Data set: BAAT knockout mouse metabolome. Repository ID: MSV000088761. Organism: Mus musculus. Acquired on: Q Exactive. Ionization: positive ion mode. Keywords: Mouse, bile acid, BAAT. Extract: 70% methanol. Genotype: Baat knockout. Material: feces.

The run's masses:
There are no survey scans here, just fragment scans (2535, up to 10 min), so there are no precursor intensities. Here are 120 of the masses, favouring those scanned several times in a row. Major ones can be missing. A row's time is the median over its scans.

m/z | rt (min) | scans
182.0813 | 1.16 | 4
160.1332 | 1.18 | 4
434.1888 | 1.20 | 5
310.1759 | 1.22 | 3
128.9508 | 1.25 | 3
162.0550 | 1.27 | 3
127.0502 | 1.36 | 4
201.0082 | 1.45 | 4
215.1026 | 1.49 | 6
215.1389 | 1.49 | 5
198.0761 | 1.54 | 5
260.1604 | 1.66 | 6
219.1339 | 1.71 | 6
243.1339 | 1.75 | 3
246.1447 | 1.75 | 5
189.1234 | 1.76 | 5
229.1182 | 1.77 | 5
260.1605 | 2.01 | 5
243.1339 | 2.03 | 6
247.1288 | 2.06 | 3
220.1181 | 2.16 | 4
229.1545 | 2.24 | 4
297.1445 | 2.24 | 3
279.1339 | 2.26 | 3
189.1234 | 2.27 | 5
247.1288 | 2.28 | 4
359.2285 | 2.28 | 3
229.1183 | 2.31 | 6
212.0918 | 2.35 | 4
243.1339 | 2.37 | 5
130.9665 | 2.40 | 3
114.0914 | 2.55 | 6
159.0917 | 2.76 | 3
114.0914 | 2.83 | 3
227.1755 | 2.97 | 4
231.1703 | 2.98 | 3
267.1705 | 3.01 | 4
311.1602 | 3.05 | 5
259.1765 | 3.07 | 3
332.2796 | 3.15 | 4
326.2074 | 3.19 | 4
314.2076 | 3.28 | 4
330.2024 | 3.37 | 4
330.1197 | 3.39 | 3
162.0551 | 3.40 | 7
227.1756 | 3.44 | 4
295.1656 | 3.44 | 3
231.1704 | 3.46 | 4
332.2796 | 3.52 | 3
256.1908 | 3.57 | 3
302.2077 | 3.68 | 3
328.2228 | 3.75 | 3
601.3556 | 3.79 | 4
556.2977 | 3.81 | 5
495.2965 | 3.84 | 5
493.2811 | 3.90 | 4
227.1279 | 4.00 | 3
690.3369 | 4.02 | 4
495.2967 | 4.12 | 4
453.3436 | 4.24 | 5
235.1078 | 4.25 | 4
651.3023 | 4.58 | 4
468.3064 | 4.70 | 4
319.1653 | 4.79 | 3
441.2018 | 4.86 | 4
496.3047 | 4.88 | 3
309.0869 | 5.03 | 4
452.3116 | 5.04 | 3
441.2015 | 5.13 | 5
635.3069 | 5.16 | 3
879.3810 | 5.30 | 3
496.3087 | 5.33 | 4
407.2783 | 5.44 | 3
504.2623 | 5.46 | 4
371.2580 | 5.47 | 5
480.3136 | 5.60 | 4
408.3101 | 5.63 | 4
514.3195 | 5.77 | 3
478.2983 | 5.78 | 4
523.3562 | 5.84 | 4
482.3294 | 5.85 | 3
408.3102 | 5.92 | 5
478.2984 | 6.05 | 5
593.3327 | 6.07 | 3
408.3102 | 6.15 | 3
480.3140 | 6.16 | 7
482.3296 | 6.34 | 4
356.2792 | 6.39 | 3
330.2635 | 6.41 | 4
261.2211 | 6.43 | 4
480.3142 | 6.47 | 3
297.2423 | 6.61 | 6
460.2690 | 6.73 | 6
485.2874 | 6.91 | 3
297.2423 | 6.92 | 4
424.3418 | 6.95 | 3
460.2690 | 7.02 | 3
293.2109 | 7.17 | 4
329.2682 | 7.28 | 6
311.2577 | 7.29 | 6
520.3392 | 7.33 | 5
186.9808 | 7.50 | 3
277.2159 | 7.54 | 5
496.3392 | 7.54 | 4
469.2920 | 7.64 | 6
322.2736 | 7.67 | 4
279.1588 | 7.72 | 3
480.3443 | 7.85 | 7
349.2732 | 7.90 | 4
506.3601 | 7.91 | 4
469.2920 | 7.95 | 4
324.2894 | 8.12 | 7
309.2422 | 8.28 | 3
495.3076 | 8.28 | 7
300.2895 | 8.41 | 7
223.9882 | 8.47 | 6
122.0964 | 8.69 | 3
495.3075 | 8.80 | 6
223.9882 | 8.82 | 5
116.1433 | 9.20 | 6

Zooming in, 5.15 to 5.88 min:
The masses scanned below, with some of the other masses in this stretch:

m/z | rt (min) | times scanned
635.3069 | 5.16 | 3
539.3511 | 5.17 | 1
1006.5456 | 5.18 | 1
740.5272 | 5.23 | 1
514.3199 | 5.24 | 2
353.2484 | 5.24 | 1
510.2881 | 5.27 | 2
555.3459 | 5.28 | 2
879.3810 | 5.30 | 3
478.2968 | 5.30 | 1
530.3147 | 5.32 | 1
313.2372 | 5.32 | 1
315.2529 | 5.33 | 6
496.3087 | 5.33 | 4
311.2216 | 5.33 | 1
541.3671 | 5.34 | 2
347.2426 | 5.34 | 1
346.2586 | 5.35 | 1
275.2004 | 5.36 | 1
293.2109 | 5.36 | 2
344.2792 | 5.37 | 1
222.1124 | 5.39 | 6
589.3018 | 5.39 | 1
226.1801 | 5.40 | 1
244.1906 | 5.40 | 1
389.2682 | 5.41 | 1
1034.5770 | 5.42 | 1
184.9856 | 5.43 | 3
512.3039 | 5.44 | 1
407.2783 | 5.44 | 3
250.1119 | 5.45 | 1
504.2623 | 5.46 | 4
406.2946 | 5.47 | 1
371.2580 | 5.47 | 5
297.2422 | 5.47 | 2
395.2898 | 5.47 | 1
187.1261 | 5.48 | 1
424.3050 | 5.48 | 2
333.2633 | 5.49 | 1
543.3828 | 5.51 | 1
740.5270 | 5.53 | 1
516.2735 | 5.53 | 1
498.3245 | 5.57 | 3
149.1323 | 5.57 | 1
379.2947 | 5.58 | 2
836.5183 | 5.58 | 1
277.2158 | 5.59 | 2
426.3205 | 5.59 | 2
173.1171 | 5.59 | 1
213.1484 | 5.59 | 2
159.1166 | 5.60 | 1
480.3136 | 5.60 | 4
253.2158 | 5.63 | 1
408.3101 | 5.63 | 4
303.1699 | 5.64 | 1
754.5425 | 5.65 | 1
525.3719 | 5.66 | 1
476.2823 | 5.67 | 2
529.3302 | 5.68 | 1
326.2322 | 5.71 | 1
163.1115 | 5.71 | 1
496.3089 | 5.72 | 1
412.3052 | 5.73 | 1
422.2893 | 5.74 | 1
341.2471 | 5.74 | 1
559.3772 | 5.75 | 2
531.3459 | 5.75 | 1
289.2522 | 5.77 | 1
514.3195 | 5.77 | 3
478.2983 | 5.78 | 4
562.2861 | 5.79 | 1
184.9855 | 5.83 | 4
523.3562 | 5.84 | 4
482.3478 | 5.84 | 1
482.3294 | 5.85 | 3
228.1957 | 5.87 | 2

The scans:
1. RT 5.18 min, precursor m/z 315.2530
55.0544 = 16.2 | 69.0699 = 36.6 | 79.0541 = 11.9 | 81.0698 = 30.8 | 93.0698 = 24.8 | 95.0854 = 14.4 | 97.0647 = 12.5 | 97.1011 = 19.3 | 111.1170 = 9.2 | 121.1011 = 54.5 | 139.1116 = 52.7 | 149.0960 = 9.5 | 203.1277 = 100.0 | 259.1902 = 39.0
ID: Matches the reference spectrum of Dibutyl sebacate. Formula C18H34O4, ion [M+H]+, structure CCCCOC(=O)CCCCCCCCC(=O)OCCCC. No standard was run, so an isomer is possible. Compound class: Fatty Acyls.
Annotated peaks: m/z 259.1902 C14H27O4+ (C4H8 lost) | m/z 203.1277 C10H19O4+ | m/z 149.0960 C10H13O+ | m/z 139.1116 C9H15O+ | m/z 121.1011 C9H13+ | m/z 111.1170 C8H15+ | m/z 97.1011 C7H13+ | m/z 97.0647 C6H9O+ | m/z 95.0854 C7H11+ | m/z 93.0698 C7H9+ | m/z 81.0698 C6H9+ | m/z 79.0541 C6H7+ | m/z 69.0699 C5H9+ | m/z 55.0544 C4H7+

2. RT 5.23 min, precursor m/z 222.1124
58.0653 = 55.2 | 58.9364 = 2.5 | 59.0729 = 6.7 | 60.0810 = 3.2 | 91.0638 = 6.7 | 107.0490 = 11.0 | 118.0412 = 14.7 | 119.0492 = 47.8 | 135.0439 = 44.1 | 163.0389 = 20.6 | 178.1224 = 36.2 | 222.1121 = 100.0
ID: Composition C12H16NO3+; not identified further. (p = 1.00).
Annotated peaks: m/z 222.1121 precursor | m/z 178.1224 C11H16NO+ (CO2 lost) | m/z 163.0389 C9H7O3+ (C3H9N lost) | m/z 135.0439 C8H7O2+ (C4H9NO lost) | m/z 119.0492 C8H7O+ | m/z 118.0412 C8H6O+• | m/z 107.0490 C7H7O+ | m/z 60.0810 C3H10N+ | m/z 58.0653 C3H8N+

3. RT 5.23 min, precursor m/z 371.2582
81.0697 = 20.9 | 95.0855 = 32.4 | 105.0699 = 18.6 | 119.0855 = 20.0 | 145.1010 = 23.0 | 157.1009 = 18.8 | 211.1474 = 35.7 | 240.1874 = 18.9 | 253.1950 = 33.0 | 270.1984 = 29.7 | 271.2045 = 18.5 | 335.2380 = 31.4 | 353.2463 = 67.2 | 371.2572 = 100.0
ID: Composition C24H35O3+; not identified further. (p = 1.00). Class: Steroids and steroid derivatives.
Annotated peaks: m/z 371.2572 precursor | m/z 353.2463 C24H33O2+ (H2O lost) | m/z 271.2045 C19H27O+ | m/z 270.1984 C19H26O+• | m/z 253.1950 C19H25+ | m/z 240.1874 C18H24+• | m/z 211.1474 C16H19+ | m/z 157.1009 C12H13+ | m/z 145.1010 C11H13+ | m/z 119.0855 C9H11+ | m/z 105.0699 C8H9+ | m/z 95.0855 C7H11+ | m/z 81.0697 C6H9+

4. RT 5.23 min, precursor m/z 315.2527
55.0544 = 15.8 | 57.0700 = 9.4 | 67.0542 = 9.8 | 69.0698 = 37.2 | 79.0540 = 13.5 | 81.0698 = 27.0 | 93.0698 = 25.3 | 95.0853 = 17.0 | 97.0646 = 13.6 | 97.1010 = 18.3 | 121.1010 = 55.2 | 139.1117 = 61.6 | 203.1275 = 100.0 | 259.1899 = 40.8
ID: Dibutyl sebacate, C18H34O4, [M+H]+, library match (level 2). SMILES C(C)CCOC(=O)CCCCCCCCC(=O)OCCCC. Class: Lipids and lipid-like molecules / Fatty Acyls.
Annotated peaks: m/z 259.1899 C14H27O4+ (C4H8 lost) | m/z 203.1275 C10H19O4+ | m/z 139.1117 C9H15O+ | m/z 121.1010 C9H13+ | m/z 97.1010 C7H13+ | m/z 97.0646 C6H9O+ | m/z 95.0853 C7H11+ | m/z 93.0698 C7H9+ | m/z 81.0698 C6H9+ | m/z 79.0540 C6H7+ | m/z 69.0698 C5H9+ | m/z 67.0542 C5H7+ | m/z 57.0700 C4H9+ | m/z 55.0544 C4H7+

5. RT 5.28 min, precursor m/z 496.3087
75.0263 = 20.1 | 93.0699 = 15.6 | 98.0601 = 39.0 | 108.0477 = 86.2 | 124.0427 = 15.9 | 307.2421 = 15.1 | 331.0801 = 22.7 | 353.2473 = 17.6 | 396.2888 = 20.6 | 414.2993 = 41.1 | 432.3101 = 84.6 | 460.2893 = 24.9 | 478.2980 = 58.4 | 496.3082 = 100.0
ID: Composition C27H46NO5S+; not identified further. (p = 0.97). Class: Steroids and steroid derivatives.
Annotated peaks: m/z 496.3082 precursor | m/z 478.2980 C27H44NO4S+ (H2O lost) | m/z 460.2893 C27H42NO3S+ (2 H2O lost) | m/z 432.3101 C26H42NO4+ (CH4OS lost) | m/z 414.2993 C26H40NO3+ | m/z 396.2888 C26H38NO2+ | m/z 353.2473 C24H33O2+ | m/z 124.0427 C3H10NO2S+ | m/z 108.0477 C3H10NOS+ | m/z 98.0601 C5H8NO+ | m/z 93.0699 C7H9+ | m/z 75.0263 C3H7S+

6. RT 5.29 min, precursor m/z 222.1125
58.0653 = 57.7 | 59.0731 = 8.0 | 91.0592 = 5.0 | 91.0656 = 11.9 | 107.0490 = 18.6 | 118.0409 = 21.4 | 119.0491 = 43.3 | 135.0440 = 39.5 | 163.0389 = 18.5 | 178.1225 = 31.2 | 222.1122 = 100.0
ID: Composition C12H16NO3+; not identified further. (p = 1.00).
Annotated peaks: m/z 222.1122 precursor | m/z 178.1225 C11H16NO+ (CO2 lost) | m/z 163.0389 C9H7O3+ (C3H9N lost) | m/z 135.0440 C8H7O2+ (C4H9NO lost) | m/z 119.0491 C8H7O+ | m/z 118.0409 C8H6O+• | m/z 107.0490 C7H7O+ | m/z 58.0653 C3H8N+

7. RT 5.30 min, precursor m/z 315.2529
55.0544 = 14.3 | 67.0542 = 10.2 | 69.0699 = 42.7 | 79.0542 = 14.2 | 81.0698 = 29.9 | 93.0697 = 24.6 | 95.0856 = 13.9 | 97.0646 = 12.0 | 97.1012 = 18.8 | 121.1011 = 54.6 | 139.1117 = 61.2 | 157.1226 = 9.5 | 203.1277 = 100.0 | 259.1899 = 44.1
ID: Putatively Dibutyl sebacate (C18H34O4, [M+H]+): CCCCOC(=O)CCCCCCCCC(=O)OCCCC. (Lipids and lipid-like molecules / Fatty Acyls).
Annotated peaks: m/z 259.1899 C14H27O4+ (C4H8 lost) | m/z 203.1277 C10H19O4+ | m/z 157.1226 C9H17O2+ | m/z 139.1117 C9H15O+ | m/z 121.1011 C9H13+ | m/z 97.1012 C7H13+ | m/z 97.0646 C6H9O+ | m/z 95.0856 C7H11+ | m/z 93.0697 C7H9+ | m/z 81.0698 C6H9+ | m/z 79.0542 C6H7+ | m/z 69.0699 C5H9+ | m/z 67.0542 C5H7+ | m/z 55.0544 C4H7+

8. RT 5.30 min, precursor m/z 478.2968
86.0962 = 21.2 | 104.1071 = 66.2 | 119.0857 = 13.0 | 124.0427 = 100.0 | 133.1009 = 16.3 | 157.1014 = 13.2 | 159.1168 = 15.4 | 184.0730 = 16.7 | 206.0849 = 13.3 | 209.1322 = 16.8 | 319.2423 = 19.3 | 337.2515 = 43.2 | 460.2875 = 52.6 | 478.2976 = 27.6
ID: Ion formula probably C27H44NO4S+. A better scan would help confirm this. (p = 0.78).
Annotated peaks: m/z 478.2976 precursor | m/z 460.2875 C27H42NO3S+ (H2O lost) | m/z 337.2515 C24H33O+ | m/z 319.2423 C24H31+ | m/z 209.1322 C16H17+ | m/z 206.0849 C8H16NO3S+ | m/z 159.1168 C12H15+ | m/z 157.1014 C12H13+ | m/z 133.1009 C10H13+ | m/z 124.0427 C3H10NO2S+ | m/z 119.0857 C9H11+ | m/z 104.1071 C5H14NO+ | m/z 86.0962 C5H12N+

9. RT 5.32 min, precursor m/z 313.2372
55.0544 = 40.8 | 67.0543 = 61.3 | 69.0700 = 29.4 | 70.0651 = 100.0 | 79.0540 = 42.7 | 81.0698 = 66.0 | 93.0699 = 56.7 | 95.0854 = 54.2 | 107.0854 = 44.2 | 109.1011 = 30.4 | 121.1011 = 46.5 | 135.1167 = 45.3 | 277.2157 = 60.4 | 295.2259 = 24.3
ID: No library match. No formula scored well. Precursor loses H2O to 295.2259, 2 H2O to 277.2157. Fragments with one fitting formula: 135.1167 C10H15+, 121.1011 C9H13+, 109.1011 C8H13+, 107.0854 C8H11+, 95.0854 C7H11+, 93.0699 C7H9+, 81.0698 C6H9+, 79.0540 C6H7+, 70.0651 C4H8N+, 69.0700 C5H9+, 67.0543 C5H7+, 55.0544 C4H7+.

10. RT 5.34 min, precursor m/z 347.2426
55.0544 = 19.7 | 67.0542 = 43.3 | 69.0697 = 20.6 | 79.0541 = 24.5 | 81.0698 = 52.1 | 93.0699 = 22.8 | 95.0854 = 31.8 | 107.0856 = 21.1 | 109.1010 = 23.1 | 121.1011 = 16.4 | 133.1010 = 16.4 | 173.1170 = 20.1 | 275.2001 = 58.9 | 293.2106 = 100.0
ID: Likely formula C18H34O6 ([M+H]+, ion C18H35O6+). (p = 0.99). Class: Fatty Acyls.
Annotated peaks: m/z 293.2106 C18H29O3+ (3 H2O lost) | m/z 275.2001 C18H27O2+ | m/z 173.1170 C9H17O3+ | m/z 133.1010 C10H13+ | m/z 121.1011 C9H13+ | m/z 109.1010 C8H13+ | m/z 107.0856 C8H11+ | m/z 95.0854 C7H11+ | m/z 93.0699 C7H9+ | m/z 81.0698 C6H9+ | m/z 79.0541 C6H7+ | m/z 69.0697 C5H9+ | m/z 67.0542 C5H7+ | m/z 55.0544 C4H7+

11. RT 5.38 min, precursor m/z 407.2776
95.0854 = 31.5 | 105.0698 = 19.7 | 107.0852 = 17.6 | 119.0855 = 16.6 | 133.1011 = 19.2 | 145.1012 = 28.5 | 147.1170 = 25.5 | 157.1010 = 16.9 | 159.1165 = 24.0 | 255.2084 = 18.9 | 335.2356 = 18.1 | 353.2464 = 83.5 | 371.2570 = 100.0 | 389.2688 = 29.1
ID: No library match. No formula scored well. Precursor loses 2 H2O to 371.2570, 3 H2O to 353.2464. Fragments with one fitting formula: 159.1165 C12H15+, 157.1010 C12H13+, 147.1170 C11H15+, 145.1012 C11H13+, 133.1011 C10H13+, 119.0855 C9H11+, 107.0852 C8H11+, 105.0698 C8H9+, 95.0854 C7H11+.

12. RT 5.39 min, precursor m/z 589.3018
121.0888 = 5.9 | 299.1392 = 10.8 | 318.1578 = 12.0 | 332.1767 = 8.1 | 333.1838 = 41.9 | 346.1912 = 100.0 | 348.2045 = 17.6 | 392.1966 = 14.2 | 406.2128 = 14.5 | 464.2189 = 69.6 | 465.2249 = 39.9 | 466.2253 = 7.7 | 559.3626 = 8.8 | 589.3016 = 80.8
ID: Likely formula C33H40N4O6 ([M+H]+, ion C33H41N4O6+). (p = 0.84). Class: Tetrapyrroles and derivatives.
Annotated peaks: m/z 589.3016 precursor | m/z 465.2249 C26H31N3O5+• | m/z 406.2128 C24H28N3O3+ | m/z 392.1966 C23H26N3O3+ | m/z 348.2045 C19H28N2O4+• | m/z 346.1912 C22H24N3O+ | m/z 333.1838 C23H25O2+ | m/z 318.1578 C17H22N2O4+• | m/z 299.1392 C17H19N2O3+
Chance of each structure for C33H40N4O6 [M+H]+: 0.10 CC=C1C(=CC2=NC(=Cc3[nH]c(CC4NC(=O)C(CC)=C4C)c(C)c3CCC(=O)O)C(CCC(=O)O)=C2C)NC(=O)C1C (in silico) | 0.90 other

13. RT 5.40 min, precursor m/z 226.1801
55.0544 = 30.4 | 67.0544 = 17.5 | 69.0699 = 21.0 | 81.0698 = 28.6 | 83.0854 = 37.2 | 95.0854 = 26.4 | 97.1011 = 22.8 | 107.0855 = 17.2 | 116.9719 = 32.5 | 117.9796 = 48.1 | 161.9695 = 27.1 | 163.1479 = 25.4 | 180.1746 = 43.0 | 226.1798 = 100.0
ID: Ion formula probably C13H24NO2+. (p = 0.81).
Annotated peaks: m/z 226.1798 precursor | m/z 180.1746 C12H22N+ (CH2O2 lost) | m/z 163.1479 C12H19+ (CH5NO2 lost) | m/z 107.0855 C8H11+ | m/z 97.1011 C7H13+ | m/z 95.0854 C7H11+ | m/z 83.0854 C6H11+ | m/z 81.0698 C6H9+ | m/z 69.0699 C5H9+ | m/z 67.0544 C5H7+ | m/z 55.0544 C4H7+
Chance of each structure for C13H25NO3 [M+H-H2O]+: 0.11 13-amino-13-oxotridecanoic acid, NC(=O)CCCCCCCCCCCC(=O)O (in silico) | 0.89 other

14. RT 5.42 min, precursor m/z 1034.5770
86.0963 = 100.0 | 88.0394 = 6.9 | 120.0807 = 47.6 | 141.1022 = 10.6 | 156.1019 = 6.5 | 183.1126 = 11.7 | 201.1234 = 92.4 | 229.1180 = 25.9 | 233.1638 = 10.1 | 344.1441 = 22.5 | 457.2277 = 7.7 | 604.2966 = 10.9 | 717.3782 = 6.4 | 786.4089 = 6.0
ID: Ion formula probably C49H80N9O15+. (p = 0.59).
Annotated peaks: m/z 233.1638 C14H21N2O+ | m/z 229.1180 C10H17N2O4+ | m/z 201.1234 C9H17N2O3+ | m/z 183.1126 C9H15N2O2+ | m/z 156.1019 C8H14NO2+ | m/z 141.1022 C7H13N2O+ | m/z 120.0807 C8H10N+ | m/z 88.0394 C3H6NO2+ | m/z 86.0963 C5H12N+

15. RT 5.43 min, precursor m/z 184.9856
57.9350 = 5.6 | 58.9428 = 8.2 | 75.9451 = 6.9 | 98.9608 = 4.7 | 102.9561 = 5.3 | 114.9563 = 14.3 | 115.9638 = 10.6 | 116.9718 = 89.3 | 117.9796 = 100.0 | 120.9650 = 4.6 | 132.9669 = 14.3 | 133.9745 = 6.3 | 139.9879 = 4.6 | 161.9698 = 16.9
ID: Likely inorganic or metal-containing ion. (p = 0.80)

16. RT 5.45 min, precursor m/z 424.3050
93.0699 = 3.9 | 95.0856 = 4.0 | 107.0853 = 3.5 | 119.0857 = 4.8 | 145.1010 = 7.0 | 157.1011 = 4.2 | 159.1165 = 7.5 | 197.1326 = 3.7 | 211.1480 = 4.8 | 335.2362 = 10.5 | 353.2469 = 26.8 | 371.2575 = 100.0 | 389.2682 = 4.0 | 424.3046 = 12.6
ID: Formula C24H38O5, ion [M+NH4]+. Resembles 3-Dehydrocholic acid (CC(CCC(=O)O)C1CCC2C3C(O)CC4CC(=O)CCC4(C)C3CC(O)C12C) but not peak for peak; possibly an isomer. Class: Steroids and steroid derivatives.
Annotated peaks: m/z 424.3046 precursor | m/z 371.2575 C24H35O3+ (2 H2O + NH3 lost) | m/z 353.2469 C24H33O2+ | m/z 335.2362 C24H31O+ | m/z 211.1480 C16H19+ | m/z 197.1326 C15H17+ | m/z 159.1165 C12H15+ | m/z 157.1011 C12H13+ | m/z 145.1010 C11H13+ | m/z 119.0857 C9H11+ | m/z 107.0853 C8H11+ | m/z 95.0856 C7H11+ | m/z 93.0699 C7H9+

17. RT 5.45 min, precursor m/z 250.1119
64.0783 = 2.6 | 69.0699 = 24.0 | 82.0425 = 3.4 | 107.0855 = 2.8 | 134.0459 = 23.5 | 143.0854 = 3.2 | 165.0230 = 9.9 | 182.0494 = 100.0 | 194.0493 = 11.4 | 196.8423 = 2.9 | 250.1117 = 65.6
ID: [M+H]+ of C11H15N5S; best candidate, uncertain: N-(3-methylbut-2-enyl)-2-methylsulfanyl-7H-purin-6-amine, CSc1nc(NCC=C(C)C)c2[nH]cnc2n1. (p = 0.61).
Annotated peaks: m/z 250.1117 precursor | m/z 194.0493 C7H8N5S+ (C4H8 lost) | m/z 182.0494 C6H8N5S+ (C5H8 lost) | m/z 165.0230 C6H5N4S+ (C5H11N lost) | m/z 134.0459 C5H4N5+ | m/z 69.0699 C5H9+
Chance of each structure for C11H15N5S [M+H]+: 0.61 N-(3-methylbut-2-enyl)-2-methylsulfanyl-7H-purin-6-amine, CSc1nc(NCC=C(C)C)c2[nH]cnc2n1 | 0.39 other

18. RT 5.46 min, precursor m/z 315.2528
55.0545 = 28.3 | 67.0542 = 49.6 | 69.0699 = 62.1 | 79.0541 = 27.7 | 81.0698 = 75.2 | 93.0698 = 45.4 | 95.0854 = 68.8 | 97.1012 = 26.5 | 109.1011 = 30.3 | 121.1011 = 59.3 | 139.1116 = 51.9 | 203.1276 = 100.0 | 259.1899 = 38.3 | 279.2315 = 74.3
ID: A weak lead: FA 18:1;O2, C18H34O4, [M+H]+. (p = 0.55).
Annotated peaks: m/z 279.2315 C18H31O2+ (2 H2O lost) | m/z 259.1899 C14H27O4+ (C4H8 lost) | m/z 203.1276 C10H19O4+ | m/z 139.1116 C9H15O+ | m/z 121.1011 C9H13+ | m/z 109.1011 C8H13+ | m/z 97.1012 C7H13+ | m/z 95.0854 C7H11+ | m/z 93.0698 C7H9+ | m/z 81.0698 C6H9+ | m/z 79.0541 C6H7+ | m/z 69.0699 C5H9+ | m/z 67.0542 C5H7+ | m/z 55.0545 C4H7+

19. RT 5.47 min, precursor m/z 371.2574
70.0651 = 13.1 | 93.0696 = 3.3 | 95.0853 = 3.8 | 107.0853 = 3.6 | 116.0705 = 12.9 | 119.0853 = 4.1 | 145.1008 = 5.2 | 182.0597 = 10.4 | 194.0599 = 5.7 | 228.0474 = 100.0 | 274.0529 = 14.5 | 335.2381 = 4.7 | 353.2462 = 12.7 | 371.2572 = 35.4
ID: Appears at about the same time as scan 16, and the two masses fit one molecule, C24H38O5, as [M+NH4]+ there and [M+H-2H2O]+ here. From this scan alone: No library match. No formula scored well. Precursor loses H2O to 353.2462. Fragments with one fitting formula: 145.1008 C11H13+, 116.0705 C5H10NO2+, 70.0651 C4H8N+.

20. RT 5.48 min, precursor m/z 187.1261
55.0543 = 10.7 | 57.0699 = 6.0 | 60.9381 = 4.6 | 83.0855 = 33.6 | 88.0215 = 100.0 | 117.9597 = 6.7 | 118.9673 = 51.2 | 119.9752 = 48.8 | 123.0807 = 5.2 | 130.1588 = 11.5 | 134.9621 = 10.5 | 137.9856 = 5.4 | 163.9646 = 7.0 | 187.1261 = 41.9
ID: Likely 3-cyclohexyl-1,1-dimethylthiourea, CN(C)C(=S)NC1CCCCC1 (C9H18N2S, [M+H]+). (p = 0.73). Class: Thioureas.
Annotated peaks: m/z 187.1261 precursor | m/z 88.0215 C3H6NS+ (C6H13N lost) | m/z 83.0855 C6H11+ | m/z 57.0699 C4H9+ | m/z 55.0543 C4H7+
Chance of each structure for C9H18N2S [M+H]+: 0.73 3-cyclohexyl-1,1-dimethylthiourea, CN(C)C(=S)NC1CCCCC1 | 0.27 other

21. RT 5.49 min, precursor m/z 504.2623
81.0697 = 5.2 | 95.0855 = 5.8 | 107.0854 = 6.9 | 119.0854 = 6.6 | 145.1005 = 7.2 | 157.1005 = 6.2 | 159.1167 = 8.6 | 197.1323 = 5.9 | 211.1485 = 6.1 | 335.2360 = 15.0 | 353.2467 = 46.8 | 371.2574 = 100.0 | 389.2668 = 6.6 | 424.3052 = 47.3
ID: Composition C24H42NO8S+; not identified further.

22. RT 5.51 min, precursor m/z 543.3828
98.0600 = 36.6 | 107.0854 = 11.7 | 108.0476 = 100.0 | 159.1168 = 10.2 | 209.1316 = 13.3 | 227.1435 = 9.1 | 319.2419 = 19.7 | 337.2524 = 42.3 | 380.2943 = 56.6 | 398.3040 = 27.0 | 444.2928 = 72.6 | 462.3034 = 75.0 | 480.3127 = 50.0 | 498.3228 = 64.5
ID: Likely formula C29H51NO5S ([M+NH4]+, ion C29H55N2O5S+). (p = 0.70). Class: Steroids and steroid derivatives.
Annotated peaks: m/z 498.3228 C27H48NO5S+ (C2H7N lost) | m/z 480.3127 C27H46NO4S+ | m/z 462.3034 C27H44NO3S+ | m/z 444.2928 C27H42NO2S+ | m/z 398.3040 C26H40NO2+ | m/z 380.2943 C26H38NO+ | m/z 337.2524 C16H37N2O3S+ | m/z 319.2419 C16H35N2O2S+ | m/z 227.1435 C16H19O+ | m/z 159.1168 C12H15+ | m/z 108.0476 C3H10NOS+ | m/z 107.0854 C8H11+ | m/z 98.0600 C5H8NO+

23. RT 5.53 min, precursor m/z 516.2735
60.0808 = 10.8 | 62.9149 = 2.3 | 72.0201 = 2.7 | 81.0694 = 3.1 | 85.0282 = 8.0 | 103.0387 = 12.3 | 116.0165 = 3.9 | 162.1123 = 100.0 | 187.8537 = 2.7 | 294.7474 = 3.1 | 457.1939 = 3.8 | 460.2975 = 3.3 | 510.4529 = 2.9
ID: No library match. Ranked ion formulas (unconfirmed): C32H38NO5+, score 0.47; C24H42N3O7S+, score 0.35. Fragments with one fitting formula: 162.1123 C7H16NO3+, 103.0387 C4H7O3+, 85.0282 C4H5O2+, 60.0808 C3H10N+.

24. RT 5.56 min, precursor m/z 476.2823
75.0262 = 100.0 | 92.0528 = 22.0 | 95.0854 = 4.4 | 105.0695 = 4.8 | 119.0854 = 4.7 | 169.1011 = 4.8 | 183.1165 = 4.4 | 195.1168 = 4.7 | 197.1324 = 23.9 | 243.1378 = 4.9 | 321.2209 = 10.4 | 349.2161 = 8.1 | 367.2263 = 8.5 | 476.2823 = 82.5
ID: Likely formula C27H41NO4S ([M+H]+, ion C27H42NO4S+). (p = 0.89). Class: Steroids and steroid derivatives.
Annotated peaks: m/z 476.2823 precursor | m/z 367.2263 C24H31O3+ | m/z 349.2161 C24H29O2+ | m/z 321.2209 C23H29O+ | m/z 243.1378 C16H19O2+ | m/z 197.1324 C15H17+ | m/z 195.1168 C15H15+ | m/z 183.1165 C14H15+ | m/z 169.1011 C13H13+ | m/z 119.0854 C9H11+ | m/z 105.0695 C8H9+ | m/z 95.0854 C7H11+ | m/z 92.0528 C3H10NS+ | m/z 75.0262 C3H7S+
Chance of each structure for C27H41NO4S [M+H]+: 0.17 CSCCNC(=O)CCC(C)C1CCC2C3CC(=O)C4CC(=O)CCC4(C)C3CC(=O)C12C (in silico) | 0.06 CSCCNC(=O)CCC(C)C1CCC2C3C(=O)CC4CC(=O)CCC4(C)C3CC(=O)C12C (in silico) | 0.77 other

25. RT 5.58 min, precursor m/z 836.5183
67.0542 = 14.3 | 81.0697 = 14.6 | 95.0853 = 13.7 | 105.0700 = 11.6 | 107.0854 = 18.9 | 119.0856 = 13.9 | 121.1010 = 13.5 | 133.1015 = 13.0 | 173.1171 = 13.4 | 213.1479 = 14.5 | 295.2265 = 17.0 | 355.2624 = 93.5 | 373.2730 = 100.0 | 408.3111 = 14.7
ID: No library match. No formula scored well. Fragments with one fitting formula: 173.1171 C9H17O3+, 133.1015 C10H13+, 121.1010 C9H13+, 119.0856 C9H11+, 107.0854 C8H11+, 105.0700 C8H9+, 95.0853 C7H11+, 81.0697 C6H9+, 67.0542 C5H7+.

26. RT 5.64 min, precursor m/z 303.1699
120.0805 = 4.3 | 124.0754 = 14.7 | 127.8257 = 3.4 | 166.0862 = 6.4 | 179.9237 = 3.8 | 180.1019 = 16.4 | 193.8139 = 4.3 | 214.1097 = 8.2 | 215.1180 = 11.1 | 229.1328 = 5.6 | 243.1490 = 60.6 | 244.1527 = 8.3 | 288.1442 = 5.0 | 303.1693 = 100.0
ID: Tentatively CCC1=C(C)C(=O)NC1=Cc1[nH]c(C)c(CCC(=O)O)c1C or a related isomer (C17H22N2O3, [M+H]+). (p = 0.51). Class: Tetrapyrroles and derivatives.
Annotated peaks: m/z 303.1693 precursor | m/z 243.1490 C15H19N2O+ (C2H4O2 lost) | m/z 229.1328 C14H17N2O+ (C3H6O2 lost) | m/z 215.1180 C13H15N2O+ (C4H8O2 lost) | m/z 214.1097 C13H14N2O+• | m/z 180.1019 C10H14NO2+ | m/z 166.0862 C9H12NO2+ | m/z 124.0754 C7H10NO+ | m/z 120.0805 C8H10N+
Chance of each structure for C17H22N2O3 [M+H]+: 0.29 CCC1=C(C)C(=O)NC1=Cc1[nH]c(C)c(CCC(=O)O)c1C | 0.05 CCC1=C(CC)C(=Cc2[nH]cc(CCC(=O)O)c2C)NC1=O | 0.04 CCC1=C(C)C(=O)NC1=Cc1cc(C)c(CCCC(=O)O)[nH]1 | 0.62 other

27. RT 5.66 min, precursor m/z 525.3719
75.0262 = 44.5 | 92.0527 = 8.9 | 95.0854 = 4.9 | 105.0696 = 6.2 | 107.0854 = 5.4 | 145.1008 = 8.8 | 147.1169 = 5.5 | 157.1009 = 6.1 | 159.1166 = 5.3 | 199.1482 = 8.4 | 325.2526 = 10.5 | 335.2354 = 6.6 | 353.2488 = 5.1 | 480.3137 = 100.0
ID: Ion formula probably C29H53N2O4S+. This ion alone may not settle the call. (p = 0.55).
Annotated peaks: m/z 480.3137 C27H46NO4S+ (C2H7N lost) | m/z 335.2354 C16H35N2O3S+ | m/z 199.1482 C15H19+ | m/z 159.1166 C12H15+ | m/z 157.1009 C12H13+ | m/z 147.1169 C11H15+ | m/z 145.1008 C11H13+ | m/z 107.0854 C8H11+ | m/z 105.0696 C8H9+ | m/z 95.0854 C7H11+ | m/z 92.0527 C3H10NS+ | m/z 75.0262 C3H7S+

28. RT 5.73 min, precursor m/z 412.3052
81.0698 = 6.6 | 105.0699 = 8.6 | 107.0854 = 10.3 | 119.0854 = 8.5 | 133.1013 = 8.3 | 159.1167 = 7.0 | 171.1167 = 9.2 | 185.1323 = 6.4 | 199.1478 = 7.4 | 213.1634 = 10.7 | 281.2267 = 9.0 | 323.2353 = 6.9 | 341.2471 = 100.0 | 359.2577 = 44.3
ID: [M+NH4]+ of C23H38O5; best candidate, uncertain: Norcholic acid, CC(CC(=O)O)C1CCC2C3C(O)CC4CC(O)CCC4(C)C3CC(O)C12C. (p = 0.52). Class: Steroids and steroid derivatives.
Annotated peaks: m/z 359.2577 C23H35O3+ (2 H2O + NH3 lost) | m/z 341.2471 C23H33O2+ | m/z 281.2267 C21H29+ | m/z 213.1634 C16H21+ | m/z 199.1478 C15H19+ | m/z 185.1323 C14H17+ | m/z 171.1167 C13H15+ | m/z 159.1167 C12H15+ | m/z 133.1013 C10H13+ | m/z 119.0854 C9H11+ | m/z 107.0854 C8H11+ | m/z 105.0699 C8H9+ | m/z 81.0698 C6H9+
Chance of each structure for C23H38O5 [M+NH4]+: 0.52 Norcholic acid, CC(CC(=O)O)C1CCC2C3C(O)CC4CC(O)CCC4(C)C3CC(O)C12C | 0.08 CC(CCC(=O)O)C1CCC2C1C(O)CC1C2C(O)CC2CC(O)CCC21C | 0.05 CC(CCC(=O)O)C1CCC2C3C(O)CC4CC(O)CCC4C3CC(O)C12C | 0.04 Noravicholic acid, CC(CC(=O)O)C1C(O)CC2C3C(O)CC4CC(O)CCC4(C)C3CCC21C | 0.04 CC(CCC(=O)O)C1C(O)CC2C1CCC1C2C(O)CC2CC(O)CCC21C | 0.27 other

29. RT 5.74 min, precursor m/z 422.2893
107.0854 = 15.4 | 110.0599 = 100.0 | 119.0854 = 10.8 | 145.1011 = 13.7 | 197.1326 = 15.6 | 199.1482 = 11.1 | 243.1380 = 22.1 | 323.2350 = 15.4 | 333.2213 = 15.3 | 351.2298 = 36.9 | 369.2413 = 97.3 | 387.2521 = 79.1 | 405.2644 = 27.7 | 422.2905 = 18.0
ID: Ion formula probably C24H40NO5+. (p = 0.81). Class: Steroids and steroid derivatives. A better scan would help confirm this.
Annotated peaks: m/z 422.2905 precursor | m/z 405.2644 C24H37O5+ (NH3 lost) | m/z 387.2521 C24H35O4+ (H2O + NH3 lost) | m/z 369.2413 C24H33O3+ (2 H2O + NH3 lost) | m/z 333.2213 C24H29O+ | m/z 199.1482 C15H19+ | m/z 197.1326 C15H17+ | m/z 145.1011 C11H13+ | m/z 119.0854 C9H11+ | m/z 107.0854 C8H11+

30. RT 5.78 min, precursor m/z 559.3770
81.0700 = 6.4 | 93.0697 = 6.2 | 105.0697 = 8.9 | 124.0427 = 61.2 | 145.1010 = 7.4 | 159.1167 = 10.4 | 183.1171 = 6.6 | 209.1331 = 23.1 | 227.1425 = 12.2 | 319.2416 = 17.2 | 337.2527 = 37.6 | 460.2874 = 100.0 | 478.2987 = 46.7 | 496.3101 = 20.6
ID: Likely formula C29H51NO6S ([M+NH4]+, ion C29H55N2O6S+). (p = 0.89). Class: Steroids and steroid derivatives.
Annotated peaks: m/z 496.3101 C27H46NO5S+ | m/z 478.2987 C27H44NO4S+ | m/z 460.2874 C27H42NO3S+ | m/z 337.2527 C16H37N2O3S+ | m/z 319.2416 C16H35N2O2S+ | m/z 227.1425 C16H19O+ | m/z 209.1331 C16H17+ | m/z 183.1171 C14H15+ | m/z 159.1167 C12H15+ | m/z 145.1010 C11H13+ | m/z 124.0427 C3H10NO2S+ | m/z 105.0697 C8H9+ | m/z 93.0697 C7H9+ | m/z 81.0700 C6H9+

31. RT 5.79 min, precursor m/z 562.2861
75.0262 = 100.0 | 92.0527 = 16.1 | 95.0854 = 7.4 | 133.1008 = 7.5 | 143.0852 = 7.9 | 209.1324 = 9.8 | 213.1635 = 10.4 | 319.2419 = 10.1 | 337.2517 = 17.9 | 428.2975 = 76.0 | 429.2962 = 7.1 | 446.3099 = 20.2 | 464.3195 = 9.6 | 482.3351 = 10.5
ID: Likely formula C27H47NO7S2 ([M+H]+, ion C27H48NO7S2+). (p = 0.84). Class: Steroids and steroid derivatives.
Annotated peaks: m/z 464.3195 C27H46NO3S+ (H2O4S lost) | m/z 446.3099 C23H44NO7+ | m/z 337.2517 C24H33O+ | m/z 319.2419 C24H31+ | m/z 213.1635 C16H21+ | m/z 209.1324 C16H17+ | m/z 143.0852 C11H11+ | m/z 133.1008 C10H13+ | m/z 95.0854 C7H11+ | m/z 92.0527 C3H10NS+ | m/z 75.0262 C3H7S+
Chance of each structure for C27H47NO7S2 [M+H]+: 0.15 CSCCNC(=O)CCC(C)C1CCC2C3C(O)CC4CC(OS(=O)(=O)O)CCC4(C)C3CC(O)C12C (in silico) | 0.04 CSCCNC(=O)CCC(C)C1CCC2C3C(OS(=O)(=O)O)CC4CC(O)CCC4(C)C3CC(O)C12C (in silico) | 0.81 other

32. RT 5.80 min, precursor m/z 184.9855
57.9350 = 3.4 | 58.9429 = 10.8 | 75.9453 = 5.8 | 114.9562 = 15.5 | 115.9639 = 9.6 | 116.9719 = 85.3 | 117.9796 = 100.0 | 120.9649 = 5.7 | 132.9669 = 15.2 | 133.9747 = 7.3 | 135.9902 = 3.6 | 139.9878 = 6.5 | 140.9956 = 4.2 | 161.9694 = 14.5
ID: Likely inorganic or metal-containing ion. (p = 0.80)

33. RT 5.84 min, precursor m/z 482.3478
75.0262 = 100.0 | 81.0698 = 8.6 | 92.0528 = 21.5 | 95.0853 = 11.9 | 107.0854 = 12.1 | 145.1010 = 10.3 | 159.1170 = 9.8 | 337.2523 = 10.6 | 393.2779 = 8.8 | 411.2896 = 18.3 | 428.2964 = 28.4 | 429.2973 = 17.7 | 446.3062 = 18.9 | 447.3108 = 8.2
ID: Composition C27H48NO6+; not identified further. A better scan would help confirm this.

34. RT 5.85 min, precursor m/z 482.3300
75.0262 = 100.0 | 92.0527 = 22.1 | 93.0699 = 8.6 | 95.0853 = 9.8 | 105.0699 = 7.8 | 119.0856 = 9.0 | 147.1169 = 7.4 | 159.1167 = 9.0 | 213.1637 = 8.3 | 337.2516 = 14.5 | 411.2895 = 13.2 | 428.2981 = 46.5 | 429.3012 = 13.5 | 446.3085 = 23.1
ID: [M+H]+ of C27H47NO4S; best candidate, uncertain: CSCCNC(=O)CCC(C)C1CCC2C3C(O)C(O)C4CC(O)CCC4(C)C3CCC12C. (p = 0.54). Class: Steroids and steroid derivatives.
Annotated peaks: m/z 446.3085 C27H44NO2S+ (2 H2O lost) | m/z 428.2981 C27H42NOS+ (3 H2O lost) | m/z 337.2516 C24H33O+ | m/z 213.1637 C16H21+ | m/z 159.1167 C12H15+ | m/z 147.1169 C11H15+ | m/z 119.0856 C9H11+ | m/z 105.0699 C8H9+ | m/z 95.0853 C7H11+ | m/z 93.0699 C7H9+ | m/z 92.0527 C3H10NS+ | m/z 75.0262 C3H7S+
Chance of each structure for C27H47NO4S [M+H]+: 0.54 CSCCNC(=O)CCC(C)C1CCC2C3C(O)C(O)C4CC(O)CCC4(C)C3CCC12C | 0.17 CSCCNC(=O)CCC(C)C1CCC2C3C(O)CC4CC(O)CCC4(C)C3CC(O)C12C | 0.29 other

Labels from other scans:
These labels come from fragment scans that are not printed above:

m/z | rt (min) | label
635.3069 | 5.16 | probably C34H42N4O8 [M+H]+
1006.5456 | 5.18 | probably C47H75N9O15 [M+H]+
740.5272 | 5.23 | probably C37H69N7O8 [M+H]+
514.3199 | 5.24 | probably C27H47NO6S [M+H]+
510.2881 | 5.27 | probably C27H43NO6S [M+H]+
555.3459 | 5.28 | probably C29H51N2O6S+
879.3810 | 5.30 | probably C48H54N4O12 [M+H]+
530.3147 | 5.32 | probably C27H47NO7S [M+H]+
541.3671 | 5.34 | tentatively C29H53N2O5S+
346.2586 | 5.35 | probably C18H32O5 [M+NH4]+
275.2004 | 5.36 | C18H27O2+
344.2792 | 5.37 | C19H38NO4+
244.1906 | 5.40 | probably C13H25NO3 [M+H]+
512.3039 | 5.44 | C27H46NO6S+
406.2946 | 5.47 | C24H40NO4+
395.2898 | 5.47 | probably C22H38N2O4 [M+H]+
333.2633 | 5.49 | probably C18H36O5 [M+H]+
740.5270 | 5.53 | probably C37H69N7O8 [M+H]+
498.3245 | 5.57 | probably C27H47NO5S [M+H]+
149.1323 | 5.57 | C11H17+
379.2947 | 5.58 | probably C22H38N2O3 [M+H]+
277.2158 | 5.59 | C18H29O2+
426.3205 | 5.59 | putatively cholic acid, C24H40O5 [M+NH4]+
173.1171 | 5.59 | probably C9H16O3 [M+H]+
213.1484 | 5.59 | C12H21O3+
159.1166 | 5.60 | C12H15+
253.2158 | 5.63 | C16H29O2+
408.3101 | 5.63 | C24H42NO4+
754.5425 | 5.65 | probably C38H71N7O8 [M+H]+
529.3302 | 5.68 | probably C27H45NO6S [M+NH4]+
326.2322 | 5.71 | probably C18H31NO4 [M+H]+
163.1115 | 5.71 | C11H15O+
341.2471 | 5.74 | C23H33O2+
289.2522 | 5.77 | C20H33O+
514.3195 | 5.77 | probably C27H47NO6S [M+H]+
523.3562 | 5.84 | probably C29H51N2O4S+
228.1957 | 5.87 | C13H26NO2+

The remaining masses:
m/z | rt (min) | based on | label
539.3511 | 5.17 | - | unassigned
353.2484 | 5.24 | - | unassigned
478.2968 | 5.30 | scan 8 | tentatively C27H44NO4S+
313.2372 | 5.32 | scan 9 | unassigned
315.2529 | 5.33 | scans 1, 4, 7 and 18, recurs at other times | putatively Dibutyl sebacate, C18H34O4 [M+H]+, usually a lab contaminant (perhaps background, or a peak's tail)
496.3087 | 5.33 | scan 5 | C27H46NO5S+
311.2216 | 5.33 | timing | probably [M+H-2H2O]+ of the molecule that gives 347.2426 (C18H34O6)
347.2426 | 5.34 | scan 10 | probably C18H34O6 [M+H]+
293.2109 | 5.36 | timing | probably [M+H-2H2O]+ of the molecule that gives 346.2586 (C18H32O5)
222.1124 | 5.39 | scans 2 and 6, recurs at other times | C12H16NO3+ (perhaps background, or a peak's tail)
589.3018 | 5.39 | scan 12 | probably C33H40N4O6 [M+H]+
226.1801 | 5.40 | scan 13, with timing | probably [M+H-H2O]+ of the molecule that gives 244.1906 (C13H25NO3)
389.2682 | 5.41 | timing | probably [M+H-H2O]+ of the molecule that gives 424.3050 (tentatively 3-Dehydrocholic acid or an isomer)
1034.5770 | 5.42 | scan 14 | tentatively C49H80N9O15+
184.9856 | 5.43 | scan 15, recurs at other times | probably an inorganic or metal-containing ion (perhaps background, or a peak's tail)
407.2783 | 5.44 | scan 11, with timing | probably [M+H]+ of the molecule that gives 424.3050 (tentatively 3-Dehydrocholic acid or an isomer)
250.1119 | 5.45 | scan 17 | tentatively N-(3-methylbut-2-enyl)-2-methylsulfanyl-7H-purin-6-amine, C11H15N5S [M+H]+
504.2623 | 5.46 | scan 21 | probably C24H42NO8S+
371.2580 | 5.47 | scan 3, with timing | probably [M+H-2H2O]+ of the molecule that gives 424.3050 (tentatively 3-Dehydrocholic acid or an isomer)
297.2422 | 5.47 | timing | probably [M+H-2H2O]+ of the molecule that gives 333.2633 (C18H36O5)
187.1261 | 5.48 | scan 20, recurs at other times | likely 3-cyclohexyl-1,1-dimethylthiourea, C9H18N2S [M+H]+ (perhaps background, or a peak's tail)
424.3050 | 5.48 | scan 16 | tentatively 3-Dehydrocholic acid or an isomer, C24H38O5 [M+NH4]+
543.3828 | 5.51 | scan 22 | probably C29H51NO5S [M+NH4]+
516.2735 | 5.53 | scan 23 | unassigned
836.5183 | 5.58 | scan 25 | unassigned
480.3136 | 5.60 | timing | probably [M+H-H2O]+ of the molecule that gives 498.3245 (C27H47NO5S)
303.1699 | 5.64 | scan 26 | tentatively CCC1=C(C)C(=O)NC1=Cc1[nH]c(C)c(CCC(=O)O)c1C or an isomer, C17H22N2O3 [M+H]+
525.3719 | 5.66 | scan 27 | tentatively C29H53N2O4S+
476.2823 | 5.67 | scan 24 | probably C27H41NO4S [M+H]+
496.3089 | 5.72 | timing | probably [M+H-H2O]+ of the molecule that gives 514.3195 (C27H47NO6S)
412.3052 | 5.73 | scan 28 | tentatively Norcholic acid, C23H38O5 [M+NH4]+
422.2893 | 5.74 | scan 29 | tentatively C24H40NO5+
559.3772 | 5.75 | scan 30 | probably C29H51NO6S [M+NH4]+
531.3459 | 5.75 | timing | probably [M+NH4]+ of the molecule that gives 514.3195 (C27H47NO6S)
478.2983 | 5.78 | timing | probably [M+H-2H2O]+ of the molecule that gives 514.3195 (C27H47NO6S)
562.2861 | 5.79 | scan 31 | probably C27H47NO7S2 [M+H]+
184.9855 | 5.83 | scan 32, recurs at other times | probably an inorganic or metal-containing ion (perhaps background, or a peak's tail)
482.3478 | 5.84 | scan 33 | probably C27H48NO6+
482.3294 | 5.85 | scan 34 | tentatively CSCCNC(=O)CCC(C)C1CCC2C3C(O)C(O)C4CC(O)CCC4(C)C3CCC12C, C27H47NO4S [M+H]+

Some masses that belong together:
- At 5.34 min, 2 masses probably come from one molecule, C18H34O6: 347.2426 [M+H]+ and 311.2216 [M+H-2H2O]+.
- At 5.35 min, 2 masses probably come from one molecule, C18H32O5: 346.2586 [M+NH4]+ and 293.2109 [M+H-2H2O]+.
- At 5.40 min, 2 masses probably come from one molecule, C13H25NO3: 244.1906 [M+H]+ and 226.1801 [M+H-H2O]+.
- At 5.48 min, 4 masses probably come from one molecule, tentatively 3-Dehydrocholic acid or an isomer (C24H38O5): 424.3050 [M+NH4]+, 407.2783 [M+H]+, 389.2682 [M+H-H2O]+ and 371.2580 [M+H-2H2O]+.
- At 5.49 min, 2 masses probably come from one molecule, C18H36O5: 333.2633 [M+H]+ and 297.2422 [M+H-2H2O]+.
- At 5.57 min, 2 masses probably come from one molecule, C27H47NO5S: 498.3245 [M+H]+ and 480.3136 [M+H-H2O]+.
- At 5.77 min, 4 masses probably come from one molecule, C27H47NO6S: 514.3195 [M+H]+, 531.3459 [M+NH4]+, 496.3089 [M+H-H2O]+ and 478.2983 [M+H-2H2O]+.